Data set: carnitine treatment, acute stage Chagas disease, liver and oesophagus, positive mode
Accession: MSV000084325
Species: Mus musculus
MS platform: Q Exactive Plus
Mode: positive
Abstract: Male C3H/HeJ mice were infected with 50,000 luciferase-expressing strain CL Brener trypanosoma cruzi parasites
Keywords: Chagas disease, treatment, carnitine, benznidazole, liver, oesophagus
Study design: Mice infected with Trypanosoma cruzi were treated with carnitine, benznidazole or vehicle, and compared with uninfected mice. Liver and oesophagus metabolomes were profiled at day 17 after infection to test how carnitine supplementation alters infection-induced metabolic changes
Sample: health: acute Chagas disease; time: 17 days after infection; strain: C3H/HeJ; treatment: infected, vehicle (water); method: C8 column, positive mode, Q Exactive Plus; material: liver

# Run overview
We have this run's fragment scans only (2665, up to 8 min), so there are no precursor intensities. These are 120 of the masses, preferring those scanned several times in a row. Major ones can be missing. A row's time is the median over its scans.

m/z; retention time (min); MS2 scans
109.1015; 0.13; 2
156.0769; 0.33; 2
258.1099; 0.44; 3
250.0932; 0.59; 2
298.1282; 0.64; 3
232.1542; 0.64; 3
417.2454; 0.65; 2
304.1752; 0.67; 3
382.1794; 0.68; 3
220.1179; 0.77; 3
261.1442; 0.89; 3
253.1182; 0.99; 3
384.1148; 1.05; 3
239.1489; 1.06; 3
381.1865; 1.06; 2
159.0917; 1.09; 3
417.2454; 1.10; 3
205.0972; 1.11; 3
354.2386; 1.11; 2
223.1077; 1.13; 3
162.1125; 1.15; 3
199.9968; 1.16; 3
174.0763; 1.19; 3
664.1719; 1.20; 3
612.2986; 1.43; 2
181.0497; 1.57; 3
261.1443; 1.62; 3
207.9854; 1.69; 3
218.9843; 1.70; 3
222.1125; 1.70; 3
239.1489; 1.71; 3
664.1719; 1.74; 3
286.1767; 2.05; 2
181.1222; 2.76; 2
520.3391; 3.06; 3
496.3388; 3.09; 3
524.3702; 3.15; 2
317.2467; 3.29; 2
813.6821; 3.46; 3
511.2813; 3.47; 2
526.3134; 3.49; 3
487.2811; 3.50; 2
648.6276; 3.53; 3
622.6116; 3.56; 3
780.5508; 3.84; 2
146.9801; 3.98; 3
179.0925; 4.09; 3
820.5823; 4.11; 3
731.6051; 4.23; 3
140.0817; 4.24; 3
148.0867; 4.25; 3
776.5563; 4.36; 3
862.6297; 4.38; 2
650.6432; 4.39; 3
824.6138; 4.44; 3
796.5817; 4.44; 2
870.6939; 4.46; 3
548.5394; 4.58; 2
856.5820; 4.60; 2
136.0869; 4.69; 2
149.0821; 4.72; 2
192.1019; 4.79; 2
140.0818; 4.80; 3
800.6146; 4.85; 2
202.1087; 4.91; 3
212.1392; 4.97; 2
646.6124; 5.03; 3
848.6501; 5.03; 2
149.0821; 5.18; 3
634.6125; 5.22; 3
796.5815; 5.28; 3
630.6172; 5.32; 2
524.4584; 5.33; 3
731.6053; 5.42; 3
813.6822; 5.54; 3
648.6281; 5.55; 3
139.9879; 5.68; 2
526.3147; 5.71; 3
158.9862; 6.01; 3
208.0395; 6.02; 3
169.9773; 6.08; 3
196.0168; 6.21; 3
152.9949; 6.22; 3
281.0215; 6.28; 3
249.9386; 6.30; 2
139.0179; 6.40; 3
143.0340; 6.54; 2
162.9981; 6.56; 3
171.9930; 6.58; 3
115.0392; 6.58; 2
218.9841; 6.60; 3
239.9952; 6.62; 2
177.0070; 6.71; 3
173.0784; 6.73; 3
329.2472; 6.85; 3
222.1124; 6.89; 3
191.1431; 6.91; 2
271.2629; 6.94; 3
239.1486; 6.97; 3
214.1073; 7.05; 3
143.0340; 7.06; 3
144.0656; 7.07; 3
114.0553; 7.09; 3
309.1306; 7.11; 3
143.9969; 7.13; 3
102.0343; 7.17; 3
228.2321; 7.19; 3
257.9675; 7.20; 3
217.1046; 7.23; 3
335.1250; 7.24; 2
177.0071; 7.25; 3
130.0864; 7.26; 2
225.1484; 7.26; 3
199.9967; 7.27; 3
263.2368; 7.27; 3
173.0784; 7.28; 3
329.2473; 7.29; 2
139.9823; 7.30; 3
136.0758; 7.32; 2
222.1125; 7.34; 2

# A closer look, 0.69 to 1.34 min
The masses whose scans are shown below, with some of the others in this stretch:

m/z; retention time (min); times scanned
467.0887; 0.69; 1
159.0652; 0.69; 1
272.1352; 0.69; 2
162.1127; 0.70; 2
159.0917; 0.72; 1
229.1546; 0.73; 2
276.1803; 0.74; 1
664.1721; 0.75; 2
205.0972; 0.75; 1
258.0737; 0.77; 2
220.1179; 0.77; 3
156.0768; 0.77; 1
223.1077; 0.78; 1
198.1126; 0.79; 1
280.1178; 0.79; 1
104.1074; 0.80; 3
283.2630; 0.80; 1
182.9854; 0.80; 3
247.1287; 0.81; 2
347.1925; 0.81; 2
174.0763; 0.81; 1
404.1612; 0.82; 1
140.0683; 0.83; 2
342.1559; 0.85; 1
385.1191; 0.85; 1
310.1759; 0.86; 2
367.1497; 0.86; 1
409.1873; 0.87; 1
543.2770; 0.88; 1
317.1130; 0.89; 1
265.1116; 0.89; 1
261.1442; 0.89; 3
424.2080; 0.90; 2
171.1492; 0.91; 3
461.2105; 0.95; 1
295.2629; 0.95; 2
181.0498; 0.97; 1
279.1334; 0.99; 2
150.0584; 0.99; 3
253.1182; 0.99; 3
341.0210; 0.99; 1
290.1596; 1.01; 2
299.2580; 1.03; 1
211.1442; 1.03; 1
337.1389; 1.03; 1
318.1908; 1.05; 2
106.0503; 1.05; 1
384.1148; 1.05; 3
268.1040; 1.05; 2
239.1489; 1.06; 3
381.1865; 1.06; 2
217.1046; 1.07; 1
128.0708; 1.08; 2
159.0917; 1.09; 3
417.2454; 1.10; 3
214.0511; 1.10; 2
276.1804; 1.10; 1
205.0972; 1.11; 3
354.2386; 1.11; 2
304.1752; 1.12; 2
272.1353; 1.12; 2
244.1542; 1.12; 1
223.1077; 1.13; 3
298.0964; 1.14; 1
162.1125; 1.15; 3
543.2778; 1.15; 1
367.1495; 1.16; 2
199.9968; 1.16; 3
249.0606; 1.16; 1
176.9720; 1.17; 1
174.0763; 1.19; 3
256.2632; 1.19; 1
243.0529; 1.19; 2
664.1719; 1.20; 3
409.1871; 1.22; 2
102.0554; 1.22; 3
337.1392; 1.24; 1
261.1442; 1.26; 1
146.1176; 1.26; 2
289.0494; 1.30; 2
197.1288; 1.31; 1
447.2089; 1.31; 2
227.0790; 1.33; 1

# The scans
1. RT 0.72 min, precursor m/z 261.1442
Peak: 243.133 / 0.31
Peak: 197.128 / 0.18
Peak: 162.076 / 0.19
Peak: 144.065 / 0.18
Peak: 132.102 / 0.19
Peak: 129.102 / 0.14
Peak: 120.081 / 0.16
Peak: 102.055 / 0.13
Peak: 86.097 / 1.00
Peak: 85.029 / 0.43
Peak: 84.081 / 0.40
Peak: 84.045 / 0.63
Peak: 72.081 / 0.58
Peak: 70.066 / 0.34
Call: C11H21N2O5+; most likely C11H20N2O5 as [M+H]+. No structure assigned. (p = 0.95). Class: Carboxylic acids and derivatives.
Annotated peaks: 70.066: C4H8N+; 72.081: C4H10N+; 84.045: C4H6NO+; 84.081: C5H10N+; 85.029: C4H5O2+; 86.097: C5H12N+; 102.055: C4H8NO2+; 120.081: C8H10N+; 129.102: C6H13N2O+; 132.102: C6H14NO2+; 144.065: C6H10NO3+; 162.076: C6H12NO4+; 197.128: C10H17N2O2+; 243.133: C11H19N2O4+
Candidates for C11H20N2O5 [M+H]+, with the chance of each: glutamylisoleucine, CCC(C)C(NC(=O)C(N)CCC(=O)O)C(=O)O: 10%; Glu-Leu, CC(C)CC(NC(=O)C(N)CCC(=O)O)C(=O)O: 7%; not listed: 83%

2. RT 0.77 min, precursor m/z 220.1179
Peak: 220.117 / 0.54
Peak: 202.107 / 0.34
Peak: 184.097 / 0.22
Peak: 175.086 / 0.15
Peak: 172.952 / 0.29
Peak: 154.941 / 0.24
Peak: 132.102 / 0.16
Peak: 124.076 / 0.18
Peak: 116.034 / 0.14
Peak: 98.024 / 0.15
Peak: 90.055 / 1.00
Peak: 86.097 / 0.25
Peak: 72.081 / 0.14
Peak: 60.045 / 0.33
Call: Formula C9H17NO5, ion [M+H]+. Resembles pantothenic acid (CC(C)(CO)C(O)C(=O)NCCC(=O)O) but not peak for peak; possibly an isomer.
Annotated peaks: 86.097: C5H12N+; 90.055: C3H8NO2+; 98.024: C4H4NO2+; 116.034: C4H6NO3+; 124.076: C7H10NO+; 184.097: C9H14NO3+; 202.107: C9H16NO4+; 220.117: precursor

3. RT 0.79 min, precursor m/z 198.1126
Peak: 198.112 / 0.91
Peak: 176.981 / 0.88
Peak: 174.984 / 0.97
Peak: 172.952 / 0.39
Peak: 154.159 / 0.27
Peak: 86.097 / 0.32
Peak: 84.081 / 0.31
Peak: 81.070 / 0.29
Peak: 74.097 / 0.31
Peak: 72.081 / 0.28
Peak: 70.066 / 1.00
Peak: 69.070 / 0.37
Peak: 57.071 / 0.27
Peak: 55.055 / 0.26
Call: The ion is C10H16NO3+. (p = 0.92).
Annotated peaks: 55.055: C4H7+; 57.071: C4H9+; 69.070: C5H9+; 70.066: C4H8N+; 72.081: C4H10N+; 74.097: C4H12N+; 81.070: C6H9+; 84.081: C5H10N+; 86.097: C5H12N+; 198.112: precursor
Candidates for C10H12O3 [M+NH4]+, with the chance of each: Coniferyl alcohol, COc1cc(C=CCO)ccc1O: 11%; not listed: 89%

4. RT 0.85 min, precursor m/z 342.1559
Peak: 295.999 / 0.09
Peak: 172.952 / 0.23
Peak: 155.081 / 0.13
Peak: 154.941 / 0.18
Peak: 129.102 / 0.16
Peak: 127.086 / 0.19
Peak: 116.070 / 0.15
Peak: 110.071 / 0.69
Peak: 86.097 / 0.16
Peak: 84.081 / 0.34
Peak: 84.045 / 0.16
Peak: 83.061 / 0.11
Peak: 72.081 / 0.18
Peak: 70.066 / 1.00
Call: Tentative composition C17H20N5O3+. (p = 0.54).
Annotated peaks: 70.066: C4H8N+; 72.081: C4H10N+; 83.061: C4H7N2+; 84.045: C4H6NO+; 84.081: C5H10N+; 86.097: C5H12N+; 110.071: C5H8N3+; 116.070: C5H10NO2+; 127.086: C6H11N2O+; 129.102: C6H13N2O+; 155.081: C7H11N2O2+

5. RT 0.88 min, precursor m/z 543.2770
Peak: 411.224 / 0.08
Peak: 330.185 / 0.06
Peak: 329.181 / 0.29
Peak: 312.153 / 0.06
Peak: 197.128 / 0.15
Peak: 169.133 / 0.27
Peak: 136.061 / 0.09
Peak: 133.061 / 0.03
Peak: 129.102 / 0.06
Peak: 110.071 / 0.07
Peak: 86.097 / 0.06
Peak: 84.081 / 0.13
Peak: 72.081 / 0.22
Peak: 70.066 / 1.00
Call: C23H39N6O9+; most likely C23H38N6O9 as [M+H]+. No structure assigned. (p = 0.97). Class: Polypeptides.
Annotated peaks: 70.066: C4H8N+; 72.081: C4H10N+; 84.081: C5H10N+; 86.097: C5H12N+; 110.071: C5H8N3+; 129.102: C6H13N2O+; 169.133: C9H17N2O+; 197.128: C10H17N2O2+; 411.224: C19H31N4O6+
Candidates for C23H38N6O9 [M+H]+, with the chance of each: CC(C)C(N)C(=O)NC(CC(=O)O)C(=O)N1CCCC1C(=O)NC(C(=O)NC(CC(N)=O)C(=O)O)C(C)C (in silico): 20%; not listed: 80%

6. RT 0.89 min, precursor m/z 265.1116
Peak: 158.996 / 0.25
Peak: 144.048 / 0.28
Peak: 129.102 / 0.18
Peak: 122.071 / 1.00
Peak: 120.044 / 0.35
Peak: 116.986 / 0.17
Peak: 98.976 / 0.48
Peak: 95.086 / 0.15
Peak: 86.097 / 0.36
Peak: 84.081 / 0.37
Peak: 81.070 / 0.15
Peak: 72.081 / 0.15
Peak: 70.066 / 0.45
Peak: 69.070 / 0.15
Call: Tentative composition C12H17N4OS+. (p = 0.77). Class: Diazines.
Annotated peaks: 69.070: C5H9+; 70.066: C4H8N+; 72.081: C4H10N+; 81.070: C6H9+; 84.081: C5H10N+; 86.097: C5H12N+; 95.086: C7H11+; 120.044: C7H6NO+; 122.071: C6H8N3+; 129.102: C6H13N2O+; 144.048: C6H10NOS+

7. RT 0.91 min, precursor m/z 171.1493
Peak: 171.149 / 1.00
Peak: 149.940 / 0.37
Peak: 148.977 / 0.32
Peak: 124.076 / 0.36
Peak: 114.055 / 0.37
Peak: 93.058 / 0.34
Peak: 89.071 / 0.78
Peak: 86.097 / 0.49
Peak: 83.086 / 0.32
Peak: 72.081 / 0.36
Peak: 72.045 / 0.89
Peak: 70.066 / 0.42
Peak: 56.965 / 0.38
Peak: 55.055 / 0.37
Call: C9H19N2O+; most likely C9H18N2O as [M+H]+. No structure assigned. (p = 0.80).
Annotated peaks: 55.055: C4H7+; 70.066: C4H8N+; 72.045: C3H6NO+; 72.081: C4H10N+; 83.086: C6H11+; 86.097: C5H12N+; 89.071: C3H9N2O+; 93.058: C6H7N+•; 171.149: precursor

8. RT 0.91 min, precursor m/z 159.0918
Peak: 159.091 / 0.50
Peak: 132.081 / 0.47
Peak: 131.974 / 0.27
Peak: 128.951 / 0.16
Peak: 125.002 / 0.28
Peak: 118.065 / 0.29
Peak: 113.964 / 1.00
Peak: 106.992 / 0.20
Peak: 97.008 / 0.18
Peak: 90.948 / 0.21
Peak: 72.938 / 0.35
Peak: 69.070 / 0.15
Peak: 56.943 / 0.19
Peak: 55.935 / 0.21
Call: Tentative composition C10H11N2+. A better scan would help confirm this. Much of the strong signal is not assigned to this ion.

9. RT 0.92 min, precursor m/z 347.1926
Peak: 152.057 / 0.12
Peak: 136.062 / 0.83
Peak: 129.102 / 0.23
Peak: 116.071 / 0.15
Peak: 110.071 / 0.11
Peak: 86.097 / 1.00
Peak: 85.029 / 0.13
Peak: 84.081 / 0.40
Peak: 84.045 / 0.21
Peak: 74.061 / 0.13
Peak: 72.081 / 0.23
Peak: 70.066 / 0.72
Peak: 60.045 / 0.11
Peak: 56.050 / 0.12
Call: C14H27N4O6+; most likely C14H26N4O6 as [M+H]+. No structure assigned. (p = 0.88).
Annotated peaks: 56.050: C3H6N+; 60.045: C2H6NO+; 70.066: C4H8N+; 72.081: C4H10N+; 74.061: C3H8NO+; 84.045: C4H6NO+; 84.081: C5H10N+; 85.029: C4H5O2+; 86.097: C5H12N+; 110.071: C5H8N3+; 116.071: C5H10NO2+; 129.102: C6H13N2O+; 136.062: C4H10NO4+

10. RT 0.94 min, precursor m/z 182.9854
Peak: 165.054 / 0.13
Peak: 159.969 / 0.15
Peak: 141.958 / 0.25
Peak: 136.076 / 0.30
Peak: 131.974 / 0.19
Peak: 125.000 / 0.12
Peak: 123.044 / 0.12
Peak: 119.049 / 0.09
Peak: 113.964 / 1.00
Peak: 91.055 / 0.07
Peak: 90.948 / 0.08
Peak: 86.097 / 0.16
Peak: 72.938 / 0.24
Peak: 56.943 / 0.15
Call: Likely iron adduct ion: FeC5H7N2O2+. (p = 0.93)

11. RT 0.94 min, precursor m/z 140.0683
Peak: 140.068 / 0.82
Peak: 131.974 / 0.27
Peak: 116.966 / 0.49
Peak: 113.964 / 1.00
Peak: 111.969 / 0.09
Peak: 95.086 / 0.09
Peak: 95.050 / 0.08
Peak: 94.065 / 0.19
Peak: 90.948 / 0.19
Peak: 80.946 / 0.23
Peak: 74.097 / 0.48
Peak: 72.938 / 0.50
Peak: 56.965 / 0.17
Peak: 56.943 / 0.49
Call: Reads as inorganic or metal-containing ion. A better scan would help confirm this. (p = 0.78)

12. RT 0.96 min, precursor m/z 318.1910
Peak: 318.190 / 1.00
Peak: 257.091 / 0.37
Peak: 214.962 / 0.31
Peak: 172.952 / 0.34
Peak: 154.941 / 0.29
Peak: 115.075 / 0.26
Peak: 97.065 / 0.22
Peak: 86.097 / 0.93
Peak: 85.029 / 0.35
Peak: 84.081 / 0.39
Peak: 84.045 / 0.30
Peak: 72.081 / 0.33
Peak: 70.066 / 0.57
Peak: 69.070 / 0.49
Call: Low-mass fragments fit 86.097 C5H12N+, 85.029 C4H5O2+, 84.081 C5H10N+, 84.045 C4H6NO+, 72.081 C4H10N+, 70.066 C4H8N+, 69.070 C5H9+. Candidate ion formulas, none certain: C15H28NO6+, score 0.26.

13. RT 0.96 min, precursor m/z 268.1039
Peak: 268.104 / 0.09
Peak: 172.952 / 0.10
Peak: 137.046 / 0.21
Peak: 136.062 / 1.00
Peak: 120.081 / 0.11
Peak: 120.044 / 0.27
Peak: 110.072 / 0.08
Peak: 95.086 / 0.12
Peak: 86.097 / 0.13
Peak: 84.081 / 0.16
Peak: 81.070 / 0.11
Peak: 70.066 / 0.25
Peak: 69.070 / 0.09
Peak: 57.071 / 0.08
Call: Tentative composition C10H14N5O4+. (p = 0.66).
Annotated peaks: 57.071: C4H9+; 69.070: C5H9+; 70.066: C4H8N+; 81.070: C6H9+; 84.081: C5H10N+; 95.086: C7H11+; 110.072: C5H8N3+; 120.044: C7H6NO+; 120.081: C8H10N+; 136.062: C5H6N5+; 137.046: C5H5N4O+; 268.104: precursor

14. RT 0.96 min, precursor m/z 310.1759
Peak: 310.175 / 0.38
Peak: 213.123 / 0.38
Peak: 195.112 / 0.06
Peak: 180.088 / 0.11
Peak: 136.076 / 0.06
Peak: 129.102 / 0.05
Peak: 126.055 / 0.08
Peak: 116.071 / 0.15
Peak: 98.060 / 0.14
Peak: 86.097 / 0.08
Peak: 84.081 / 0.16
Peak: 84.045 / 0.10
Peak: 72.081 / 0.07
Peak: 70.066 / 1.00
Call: [M+H]+ of C15H23N3O4; probably Pro-Pro-Pro, O=C(O)C1CCCN1C(=O)C1CCCN1C(=O)C1CCCN1 or a near isomer. (p = 0.71).
Annotated peaks: 70.066: C4H8N+; 72.081: C4H10N+; 84.045: C4H6NO+; 84.081: C5H10N+; 86.097: C5H12N+; 98.060: C5H8NO+; 116.071: C5H10NO2+; 126.055: C6H8NO2+; 129.102: C6H13N2O+; 136.076: C8H10NO+; 195.112: C10H15N2O2+; 213.123: C10H17N2O3+; 310.175: precursor

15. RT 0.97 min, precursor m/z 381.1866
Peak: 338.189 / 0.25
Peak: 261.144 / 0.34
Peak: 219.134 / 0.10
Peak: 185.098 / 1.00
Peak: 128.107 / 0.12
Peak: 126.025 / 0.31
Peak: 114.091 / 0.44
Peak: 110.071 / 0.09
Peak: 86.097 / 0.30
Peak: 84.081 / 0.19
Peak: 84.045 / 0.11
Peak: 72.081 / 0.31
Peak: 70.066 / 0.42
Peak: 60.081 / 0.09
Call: Neutral losses: C6H10O5 to 219.134. Low-mass fragments fit 86.097 C5H12N+, 84.081 C5H10N+, 84.045 C4H6NO+, 72.081 C4H10N+, 70.066 C4H8N+, 60.081 C3H10N+.

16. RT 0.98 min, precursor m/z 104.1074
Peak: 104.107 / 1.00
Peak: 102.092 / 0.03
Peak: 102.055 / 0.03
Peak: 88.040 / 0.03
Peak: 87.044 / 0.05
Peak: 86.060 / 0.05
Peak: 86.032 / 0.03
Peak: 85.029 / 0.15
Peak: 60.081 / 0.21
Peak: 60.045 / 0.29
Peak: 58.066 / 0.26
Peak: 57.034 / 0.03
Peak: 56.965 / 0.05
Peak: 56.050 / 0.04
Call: Tentative composition C5H14NO+. (p = 0.83).
Annotated peaks: 56.050: C3H6N+; 57.034: C3H5O+; 58.066: C3H8N+; 60.045: C2H6NO+; 60.081: C3H10N+; 104.107: precursor

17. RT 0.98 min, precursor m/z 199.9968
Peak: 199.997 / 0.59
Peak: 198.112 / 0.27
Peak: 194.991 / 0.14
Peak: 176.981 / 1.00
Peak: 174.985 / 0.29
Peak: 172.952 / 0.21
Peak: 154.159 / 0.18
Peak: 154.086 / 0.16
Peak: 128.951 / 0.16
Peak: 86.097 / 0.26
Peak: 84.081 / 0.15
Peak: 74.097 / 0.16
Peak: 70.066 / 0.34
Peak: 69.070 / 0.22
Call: Likely iron adduct ion: FeC2H9N4O2Na+. (p = 0.93)

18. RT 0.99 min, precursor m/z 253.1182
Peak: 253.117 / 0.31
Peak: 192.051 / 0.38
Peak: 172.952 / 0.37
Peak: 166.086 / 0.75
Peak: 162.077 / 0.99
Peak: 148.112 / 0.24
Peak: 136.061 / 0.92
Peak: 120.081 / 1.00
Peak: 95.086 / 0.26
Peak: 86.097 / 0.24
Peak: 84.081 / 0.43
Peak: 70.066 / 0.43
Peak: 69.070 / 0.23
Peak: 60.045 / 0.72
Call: Tentatively Ser-phe, NC(CO)C(=O)NC(Cc1ccccc1)C(=O)O or a related isomer (C12H16N2O4, [M+H]+). (p = 0.56).
Annotated peaks: 60.045: C2H6NO+; 69.070: C5H9+; 70.066: C4H8N+; 84.081: C5H10N+; 86.097: C5H12N+; 95.086: C7H11+; 120.081: C8H10N+; 136.061: C4H10NO4+; 148.112: C10H14N+; 162.077: C6H12NO4+; 166.086: C9H12NO2+; 253.117: precursor

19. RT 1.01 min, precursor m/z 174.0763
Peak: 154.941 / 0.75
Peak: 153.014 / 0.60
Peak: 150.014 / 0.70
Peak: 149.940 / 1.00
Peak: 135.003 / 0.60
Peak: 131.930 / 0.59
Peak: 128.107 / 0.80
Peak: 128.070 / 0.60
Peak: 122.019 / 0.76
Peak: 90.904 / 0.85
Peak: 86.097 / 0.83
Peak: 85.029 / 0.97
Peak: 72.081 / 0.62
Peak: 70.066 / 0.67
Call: The ion is C7H12NO4+. A better scan would help confirm this. Much of the strong signal is not assigned to this ion.

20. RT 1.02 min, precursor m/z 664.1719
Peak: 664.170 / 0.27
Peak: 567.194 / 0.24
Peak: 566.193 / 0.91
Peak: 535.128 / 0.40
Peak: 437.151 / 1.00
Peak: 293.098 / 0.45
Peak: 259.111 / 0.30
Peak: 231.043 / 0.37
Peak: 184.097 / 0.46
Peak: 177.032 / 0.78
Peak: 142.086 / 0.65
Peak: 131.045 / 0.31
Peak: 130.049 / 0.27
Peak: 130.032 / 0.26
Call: Neutral losses: C5H7NO3 to 535.128. Low-mass fragments fit 130.049 C5H8NO3+.

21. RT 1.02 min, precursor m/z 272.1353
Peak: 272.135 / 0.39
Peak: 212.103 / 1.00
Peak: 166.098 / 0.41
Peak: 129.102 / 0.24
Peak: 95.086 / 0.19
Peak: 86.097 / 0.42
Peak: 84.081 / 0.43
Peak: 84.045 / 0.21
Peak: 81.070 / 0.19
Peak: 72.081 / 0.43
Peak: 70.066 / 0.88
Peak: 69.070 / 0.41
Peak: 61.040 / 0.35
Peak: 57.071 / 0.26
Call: C10H18N5O4+; most likely C10H17N5O4 as [M+H]+. No structure assigned. A better scan would help confirm this. (p = 0.79).
Annotated peaks: 57.071: C4H9+; 69.070: C5H9+; 70.066: C4H8N+; 72.081: C4H10N+; 81.070: C6H9+; 84.045: C4H6NO+; 84.081: C5H10N+; 86.097: C5H12N+; 95.086: C7H11+; 129.102: C6H13N2O+; 166.098: C8H12N3O+; 212.103: C9H14N3O3+; 272.135: precursor

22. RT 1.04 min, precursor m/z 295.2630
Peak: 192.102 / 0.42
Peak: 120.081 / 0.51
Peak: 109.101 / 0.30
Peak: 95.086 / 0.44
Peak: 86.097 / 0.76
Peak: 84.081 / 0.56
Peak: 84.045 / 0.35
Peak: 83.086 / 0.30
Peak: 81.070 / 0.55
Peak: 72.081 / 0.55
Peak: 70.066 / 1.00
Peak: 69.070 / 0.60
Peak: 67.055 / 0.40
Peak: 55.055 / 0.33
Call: Low-mass fragments fit 109.101 C8H13+, 95.086 C7H11+, 86.097 C5H12N+, 84.081 C5H10N+, 84.045 C4H6NO+, 83.086 C6H11+, 81.070 C6H9+, 72.081 C4H10N+, 70.066 C4H8N+, 69.070 C5H9+, 67.055 C5H7+, 55.055 C4H7+.

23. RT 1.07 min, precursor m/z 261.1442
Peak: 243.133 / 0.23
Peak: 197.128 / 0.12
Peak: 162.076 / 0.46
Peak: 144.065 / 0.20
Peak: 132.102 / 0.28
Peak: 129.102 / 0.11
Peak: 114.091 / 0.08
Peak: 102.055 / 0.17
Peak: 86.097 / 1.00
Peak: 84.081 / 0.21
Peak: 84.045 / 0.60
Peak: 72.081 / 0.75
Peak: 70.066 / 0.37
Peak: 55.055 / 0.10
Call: C11H21N2O5+; most likely C11H20N2O5 as [M+H]+. No structure assigned. (p = 0.97).
Annotated peaks: 55.055: C4H7+; 70.066: C4H8N+; 72.081: C4H10N+; 84.045: C4H6NO+; 84.081: C5H10N+; 86.097: C5H12N+; 102.055: C4H8NO2+; 114.091: C6H12NO+; 129.102: C6H13N2O+; 132.102: C6H14NO2+; 144.065: C6H10NO3+; 162.076: C6H12NO4+; 197.128: C10H17N2O2+; 243.133: C11H19N2O4+
Candidates for C11H20N2O5 [M+H]+, with the chance of each: glutamylisoleucine, CCC(C)C(NC(=O)C(N)CCC(=O)O)C(=O)O: 10%; Glu-Leu, CC(C)CC(NC(=O)C(N)CCC(=O)O)C(=O)O: 7%; not listed: 83%

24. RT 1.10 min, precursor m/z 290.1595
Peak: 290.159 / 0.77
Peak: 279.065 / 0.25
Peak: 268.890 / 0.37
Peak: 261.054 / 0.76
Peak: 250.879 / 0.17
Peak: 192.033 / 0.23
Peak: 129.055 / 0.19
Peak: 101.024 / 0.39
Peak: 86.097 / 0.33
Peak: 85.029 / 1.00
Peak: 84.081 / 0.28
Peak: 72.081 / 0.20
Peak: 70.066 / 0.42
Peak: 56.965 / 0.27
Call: acylcarnitine; CAR 6:1;O2; C13H23NO6; [M+H]+.
Annotated peaks: 70.066: C4H8N+; 72.081: C4H10N+; 84.081: C5H10N+; 85.029: C4H5O2+; 86.097: C5H12N+; 101.024: C4H5O3+; 129.055: C6H9O3+; 290.159: precursor

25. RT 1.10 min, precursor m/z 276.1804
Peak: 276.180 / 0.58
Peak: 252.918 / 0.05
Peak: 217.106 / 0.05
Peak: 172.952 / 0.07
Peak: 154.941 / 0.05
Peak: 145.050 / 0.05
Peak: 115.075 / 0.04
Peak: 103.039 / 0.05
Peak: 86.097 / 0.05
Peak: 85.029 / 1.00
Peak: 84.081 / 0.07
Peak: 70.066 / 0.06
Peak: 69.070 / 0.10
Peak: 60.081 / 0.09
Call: [M+H]+ of CAR 6:0;O, C13H25NO5 (rule-based lipid annotation).
Annotated peaks: 60.081: C3H10N+; 69.070: C5H9+; 70.066: C4H8N+; 84.081: C5H10N+; 85.029: C4H5O2+; 86.097: C5H12N+; 103.039: C4H7O3+; 115.075: C6H11O2+; 145.050: C6H9O4+; 217.106: C10H17O5+; 276.180: precursor

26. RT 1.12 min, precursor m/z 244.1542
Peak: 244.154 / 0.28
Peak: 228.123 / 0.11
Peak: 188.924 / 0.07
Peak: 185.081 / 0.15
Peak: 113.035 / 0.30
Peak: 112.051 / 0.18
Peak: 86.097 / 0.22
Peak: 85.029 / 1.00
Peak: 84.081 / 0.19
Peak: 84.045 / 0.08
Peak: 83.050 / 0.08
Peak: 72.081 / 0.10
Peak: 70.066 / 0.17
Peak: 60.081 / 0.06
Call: Fragments are those of a acylcarnitine. Mass fits CAR 5:1, C12H21NO4, as [M+H]+. The chain is known only by its carbons and double bonds.
Annotated peaks: 60.081: C3H10N+; 70.066: C4H8N+; 72.081: C4H10N+; 83.050: C5H7O+; 84.045: C4H6NO+; 84.081: C5H10N+; 85.029: C4H5O2+; 86.097: C5H12N+; 185.081: C9H13O4+; 228.123: C11H18NO4+; 244.154: precursor

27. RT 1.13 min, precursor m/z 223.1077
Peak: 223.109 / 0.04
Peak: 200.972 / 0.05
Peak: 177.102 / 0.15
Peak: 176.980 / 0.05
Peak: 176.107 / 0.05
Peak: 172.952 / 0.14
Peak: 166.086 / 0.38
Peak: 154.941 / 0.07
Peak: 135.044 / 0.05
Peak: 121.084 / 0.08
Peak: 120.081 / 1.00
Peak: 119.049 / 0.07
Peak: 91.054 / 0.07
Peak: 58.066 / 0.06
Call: Tentative: Glycyl-L-phenylalanine (C11H14N2O3, [M+H]+), NCC(=O)NC(Cc1ccccc1)C(=O)O, or a close isomer.
Annotated peaks: 58.066: C3H8N+; 91.054: C7H7+; 119.049: C8H7O+; 120.081: C8H10N+; 135.044: C8H7O2+; 166.086: C9H12NO2+; 177.102: C10H13N2O+; 223.109: precursor

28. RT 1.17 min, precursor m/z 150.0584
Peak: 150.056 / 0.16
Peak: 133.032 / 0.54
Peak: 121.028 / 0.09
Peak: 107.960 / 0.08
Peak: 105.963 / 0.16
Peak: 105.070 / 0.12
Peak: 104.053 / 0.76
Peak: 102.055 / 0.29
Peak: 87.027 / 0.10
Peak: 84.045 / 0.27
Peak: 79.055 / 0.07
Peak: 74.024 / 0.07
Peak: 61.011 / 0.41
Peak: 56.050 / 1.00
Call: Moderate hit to Methionine, CSCCC(N)C(=O)O; C5H11NO2S as [M+H]+. The formula is firmer than the structure.
Annotated peaks: 56.050: C3H6N+; 61.011: C2H5S+; 74.024: C2H4NO2+; 84.045: C4H6NO+; 87.027: C4H7S+; 102.055: C4H8NO2+; 104.053: C4H10NS+; 133.032: C5H9O2S+

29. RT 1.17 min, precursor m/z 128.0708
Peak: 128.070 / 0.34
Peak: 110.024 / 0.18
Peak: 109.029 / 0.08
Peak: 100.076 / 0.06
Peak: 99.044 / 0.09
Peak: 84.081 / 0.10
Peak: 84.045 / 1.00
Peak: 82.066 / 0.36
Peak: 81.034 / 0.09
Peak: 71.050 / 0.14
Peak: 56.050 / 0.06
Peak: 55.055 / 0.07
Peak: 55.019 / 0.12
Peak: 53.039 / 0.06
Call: The ion is C6H10NO2+. (p = 1.00).
Annotated peaks: 53.039: C4H5+; 55.019: C3H3O+; 55.055: C4H7+; 56.050: C3H6N+; 71.050: C4H7O+; 81.034: C5H5O+; 82.066: C5H8N+; 84.045: C4H6NO+; 84.081: C5H10N+; 99.044: C5H7O2+; 100.076: C5H10NO+; 128.070: precursor

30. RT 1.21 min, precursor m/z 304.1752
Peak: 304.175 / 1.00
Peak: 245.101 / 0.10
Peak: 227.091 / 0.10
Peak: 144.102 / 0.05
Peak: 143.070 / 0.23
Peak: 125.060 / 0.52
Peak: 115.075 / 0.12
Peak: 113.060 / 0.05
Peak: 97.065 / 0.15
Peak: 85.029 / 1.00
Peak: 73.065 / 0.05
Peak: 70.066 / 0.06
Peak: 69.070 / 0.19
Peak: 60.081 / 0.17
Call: acylcarnitine; CAR 7:1;O2; C14H25NO6; [M+H]+.
Annotated peaks: 60.081: C3H10N+; 69.070: C5H9+; 70.066: C4H8N+; 73.065: C4H9O+; 85.029: C4H5O2+; 97.065: C6H9O+; 113.060: C6H9O2+; 115.075: C6H11O2+; 125.060: C7H9O2+; 143.070: C7H11O3+; 144.102: C7H14NO2+; 227.091: C11H15O5+; 245.101: C11H17O6+; 304.175: precursor

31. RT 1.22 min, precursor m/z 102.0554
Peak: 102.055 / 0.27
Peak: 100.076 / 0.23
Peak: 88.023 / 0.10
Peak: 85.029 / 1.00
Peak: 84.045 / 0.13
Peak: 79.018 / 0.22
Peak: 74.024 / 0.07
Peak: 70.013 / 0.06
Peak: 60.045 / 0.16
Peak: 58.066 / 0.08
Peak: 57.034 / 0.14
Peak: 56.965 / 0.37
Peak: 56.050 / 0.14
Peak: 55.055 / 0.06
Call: The ion is C4H8NO2+. Possibly formed in the source. (p = 0.92).
Annotated peaks: 56.050: C3H6N+; 57.034: C3H5O+; 58.066: C3H8N+; 60.045: C2H6NO+; 74.024: C2H4NO2+; 84.045: C4H6NO+; 85.029: C4H5O2+; 102.055: precursor

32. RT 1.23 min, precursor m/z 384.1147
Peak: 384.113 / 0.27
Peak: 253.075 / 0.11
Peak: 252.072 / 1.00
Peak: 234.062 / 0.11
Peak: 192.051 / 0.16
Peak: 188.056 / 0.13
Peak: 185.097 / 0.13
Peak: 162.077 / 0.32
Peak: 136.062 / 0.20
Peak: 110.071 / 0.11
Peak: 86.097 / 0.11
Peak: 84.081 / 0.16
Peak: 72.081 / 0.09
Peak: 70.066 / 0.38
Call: Level 3: C14H17N5O8 | [M+H]+ | S-N6-succinyladenosine or isomer | O=C(O)CC(Nc1ncnc2c1ncn2C1OC(CO)C(O)C1O)C(=O)O.
Annotated peaks: 136.062: C5H6N5+; 384.113: precursor

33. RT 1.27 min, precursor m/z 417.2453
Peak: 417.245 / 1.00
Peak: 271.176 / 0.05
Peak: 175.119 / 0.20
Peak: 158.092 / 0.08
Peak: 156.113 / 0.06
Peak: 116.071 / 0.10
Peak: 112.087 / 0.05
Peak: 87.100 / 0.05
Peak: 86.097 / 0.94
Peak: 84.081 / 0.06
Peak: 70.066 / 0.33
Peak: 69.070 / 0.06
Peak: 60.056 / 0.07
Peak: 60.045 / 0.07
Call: C17H33N6O6+; most likely C17H32N6O6 as [M+H]+. No structure assigned. (p = 1.00). Class: Polypeptides.
Annotated peaks: 60.045: C2H6NO+; 69.070: C5H9+; 70.066: C4H8N+; 84.081: C5H10N+; 86.097: C5H12N+; 112.087: C5H10N3+; 116.071: C5H10NO2+; 156.113: C7H14N3O+; 158.092: C6H12N3O2+; 175.119: C6H15N4O2+; 271.176: C12H23N4O3+; 417.245: precursor

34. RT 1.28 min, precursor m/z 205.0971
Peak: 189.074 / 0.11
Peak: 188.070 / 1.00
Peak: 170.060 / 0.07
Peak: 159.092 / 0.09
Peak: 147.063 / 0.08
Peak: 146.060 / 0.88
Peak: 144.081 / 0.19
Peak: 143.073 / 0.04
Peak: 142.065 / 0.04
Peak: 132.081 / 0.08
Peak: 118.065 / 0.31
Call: [M+H]+, C11H12N2O2, NC(Cc1c[nH]c2ccccc12)C(=O)O, Tryptophan [level 2] Could also be O=C(O)CNCc1c[nH]c2ccccc12.
Annotated peaks: 118.065: C8H8N+; 132.081: C9H10N+; 142.065: C10H8N+; 144.081: C10H10N+; 146.060: C9H8NO+; 159.092: C10H11N2+; 170.060: C11H8NO+; 188.070: C11H10NO2+

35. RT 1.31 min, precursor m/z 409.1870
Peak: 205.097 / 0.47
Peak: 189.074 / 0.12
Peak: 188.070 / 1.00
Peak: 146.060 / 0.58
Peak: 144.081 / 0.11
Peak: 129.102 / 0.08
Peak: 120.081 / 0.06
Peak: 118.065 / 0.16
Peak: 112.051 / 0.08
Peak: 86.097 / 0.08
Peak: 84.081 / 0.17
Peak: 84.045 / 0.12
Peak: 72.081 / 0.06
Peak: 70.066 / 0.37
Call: The ion is C22H25N4O4+. (p = 1.00).
Annotated peaks: 70.066: C4H8N+; 72.081: C4H10N+; 84.045: C4H6NO+; 84.081: C5H10N+; 86.097: C5H12N+; 112.051: C4H6N3O+; 118.065: C8H8N+; 120.081: C8H10N+; 129.102: C6H13N2O+; 144.081: C10H10N+; 146.060: C9H8NO+; 188.070: C11H10NO2+; 205.097: C11H13N2O2+

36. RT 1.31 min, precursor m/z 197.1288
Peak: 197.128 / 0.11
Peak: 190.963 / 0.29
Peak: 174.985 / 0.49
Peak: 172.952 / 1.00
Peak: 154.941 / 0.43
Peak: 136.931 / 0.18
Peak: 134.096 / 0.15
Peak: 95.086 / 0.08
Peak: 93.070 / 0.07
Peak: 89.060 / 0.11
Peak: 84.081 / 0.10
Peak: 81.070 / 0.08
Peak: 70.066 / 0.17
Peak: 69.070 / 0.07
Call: Tentative composition C10H17N2O2+. Possibly formed in the source. Much of the strong signal is not assigned to this ion.

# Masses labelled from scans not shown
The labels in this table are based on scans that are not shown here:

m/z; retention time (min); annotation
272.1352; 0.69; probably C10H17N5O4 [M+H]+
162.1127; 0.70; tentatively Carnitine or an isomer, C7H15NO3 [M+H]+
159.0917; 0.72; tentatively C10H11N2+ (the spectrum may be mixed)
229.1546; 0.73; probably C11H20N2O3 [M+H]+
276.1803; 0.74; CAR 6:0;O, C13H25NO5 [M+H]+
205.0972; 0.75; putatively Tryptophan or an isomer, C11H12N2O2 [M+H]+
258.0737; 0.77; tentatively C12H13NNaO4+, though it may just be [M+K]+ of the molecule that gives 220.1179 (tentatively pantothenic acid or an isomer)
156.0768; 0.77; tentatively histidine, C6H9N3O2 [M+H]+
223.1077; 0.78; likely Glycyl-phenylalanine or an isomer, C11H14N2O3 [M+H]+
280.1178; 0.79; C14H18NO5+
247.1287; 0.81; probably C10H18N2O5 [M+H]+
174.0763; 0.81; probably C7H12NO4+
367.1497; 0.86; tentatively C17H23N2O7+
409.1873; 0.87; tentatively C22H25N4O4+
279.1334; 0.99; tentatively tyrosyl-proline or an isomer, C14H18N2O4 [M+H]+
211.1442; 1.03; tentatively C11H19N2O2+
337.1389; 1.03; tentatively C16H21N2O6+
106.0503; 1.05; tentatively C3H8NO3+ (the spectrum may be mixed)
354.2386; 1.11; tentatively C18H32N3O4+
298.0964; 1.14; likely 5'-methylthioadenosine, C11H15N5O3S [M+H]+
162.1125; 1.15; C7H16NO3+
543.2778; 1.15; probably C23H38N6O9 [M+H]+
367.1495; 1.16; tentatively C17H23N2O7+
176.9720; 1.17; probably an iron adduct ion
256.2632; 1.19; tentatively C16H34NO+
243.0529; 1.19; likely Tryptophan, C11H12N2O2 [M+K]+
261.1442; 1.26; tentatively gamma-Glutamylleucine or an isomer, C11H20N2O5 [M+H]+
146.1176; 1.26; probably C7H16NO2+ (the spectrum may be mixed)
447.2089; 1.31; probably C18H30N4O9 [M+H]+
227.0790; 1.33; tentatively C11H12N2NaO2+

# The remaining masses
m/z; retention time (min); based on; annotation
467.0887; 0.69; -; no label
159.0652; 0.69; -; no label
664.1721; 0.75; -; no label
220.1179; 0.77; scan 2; tentatively pantothenic acid or an isomer, C9H17NO5 [M+H]+
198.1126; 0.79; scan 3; C10H16NO3+
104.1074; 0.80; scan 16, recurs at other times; tentatively C5H14NO+ (perhaps background, or a peak's tail)
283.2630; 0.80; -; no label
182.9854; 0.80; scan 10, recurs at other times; probably an iron adduct ion (perhaps background, or a peak's tail)
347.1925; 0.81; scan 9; probably C14H26N4O6 [M+H]+
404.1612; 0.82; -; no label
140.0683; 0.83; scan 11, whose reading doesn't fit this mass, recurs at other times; no label (perhaps background, or a peak's tail)
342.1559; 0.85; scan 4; tentatively C17H20N5O3+
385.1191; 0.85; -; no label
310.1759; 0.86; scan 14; likely Pro-Pro-Pro or an isomer, C15H23N3O4 [M+H]+
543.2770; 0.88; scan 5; probably C23H38N6O9 [M+H]+
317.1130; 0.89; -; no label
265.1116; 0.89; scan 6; tentatively C12H17N4OS+
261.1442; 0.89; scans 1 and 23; probably C11H20N2O5 [M+H]+
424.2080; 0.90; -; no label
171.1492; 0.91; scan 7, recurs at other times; probably C9H18N2O [M+H]+ (perhaps background, or a peak's tail)
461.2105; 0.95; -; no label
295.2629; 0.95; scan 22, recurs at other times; no label (perhaps background, or a peak's tail)
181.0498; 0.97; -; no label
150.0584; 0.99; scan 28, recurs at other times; tentatively Methionine or an isomer, C5H11NO2S [M+H]+ (perhaps background, or a peak's tail)
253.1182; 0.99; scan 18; tentatively Ser-phe or an isomer, C12H16N2O4 [M+H]+
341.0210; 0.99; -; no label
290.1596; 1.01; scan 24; CAR 6:1;O2, C13H23NO6 [M+H]+
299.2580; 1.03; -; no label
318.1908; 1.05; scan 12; no label
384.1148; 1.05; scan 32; tentatively S-N6-succinyladenosine or an isomer, C14H17N5O8 [M+H]+
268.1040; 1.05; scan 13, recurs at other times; tentatively C10H14N5O4+ (perhaps background, or a peak's tail)
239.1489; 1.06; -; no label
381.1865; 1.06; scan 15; no label
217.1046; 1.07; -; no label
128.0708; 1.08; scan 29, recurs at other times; C6H10NO2+ (perhaps background, or a peak's tail)
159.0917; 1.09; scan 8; tentatively C10H11N2+ (the spectrum may be mixed)
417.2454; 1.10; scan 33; probably C17H32N6O6 [M+H]+
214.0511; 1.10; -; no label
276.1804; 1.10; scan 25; CAR 6:0;O, C13H25NO5 [M+H]+
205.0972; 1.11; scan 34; putatively Tryptophan or an isomer, C11H12N2O2 [M+H]+
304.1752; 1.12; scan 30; CAR 7:1;O2, C14H25NO6 [M+H]+
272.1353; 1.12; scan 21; probably C10H17N5O4 [M+H]+
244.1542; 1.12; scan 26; CAR 5:1, C12H21NO4 [M+H]+
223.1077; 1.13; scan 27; tentatively Glycyl-L-phenylalanine or an isomer, C11H14N2O3 [M+H]+
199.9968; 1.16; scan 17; probably an iron adduct ion
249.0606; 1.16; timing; probably [M+2Na-H]+ of the molecule that gives 205.0972 (putatively Tryptophan or an isomer)
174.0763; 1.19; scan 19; probably C7H12NO4+ (the spectrum may be mixed)
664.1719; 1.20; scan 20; no label
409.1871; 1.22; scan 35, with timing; probably [2M+H]+ of the molecule that gives 243.0529 (likely Tryptophan)
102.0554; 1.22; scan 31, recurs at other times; C4H8NO2+ (perhaps background, or a peak's tail)
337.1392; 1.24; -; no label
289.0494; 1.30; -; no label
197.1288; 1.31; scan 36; tentatively C10H17N2O2+ (the spectrum may be mixed)

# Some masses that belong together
- At 1.11 min, 2 masses probably come from one molecule, putatively Tryptophan or an isomer (C11H12N2O2): 205.0972 [M+H]+ and 249.0606 [M+2Na-H]+.
- At 1.19 min, 2 masses probably come from one molecule, likely Tryptophan (C11H12N2O2): 243.0529 [M+K]+ and 409.1871 [2M+H]+.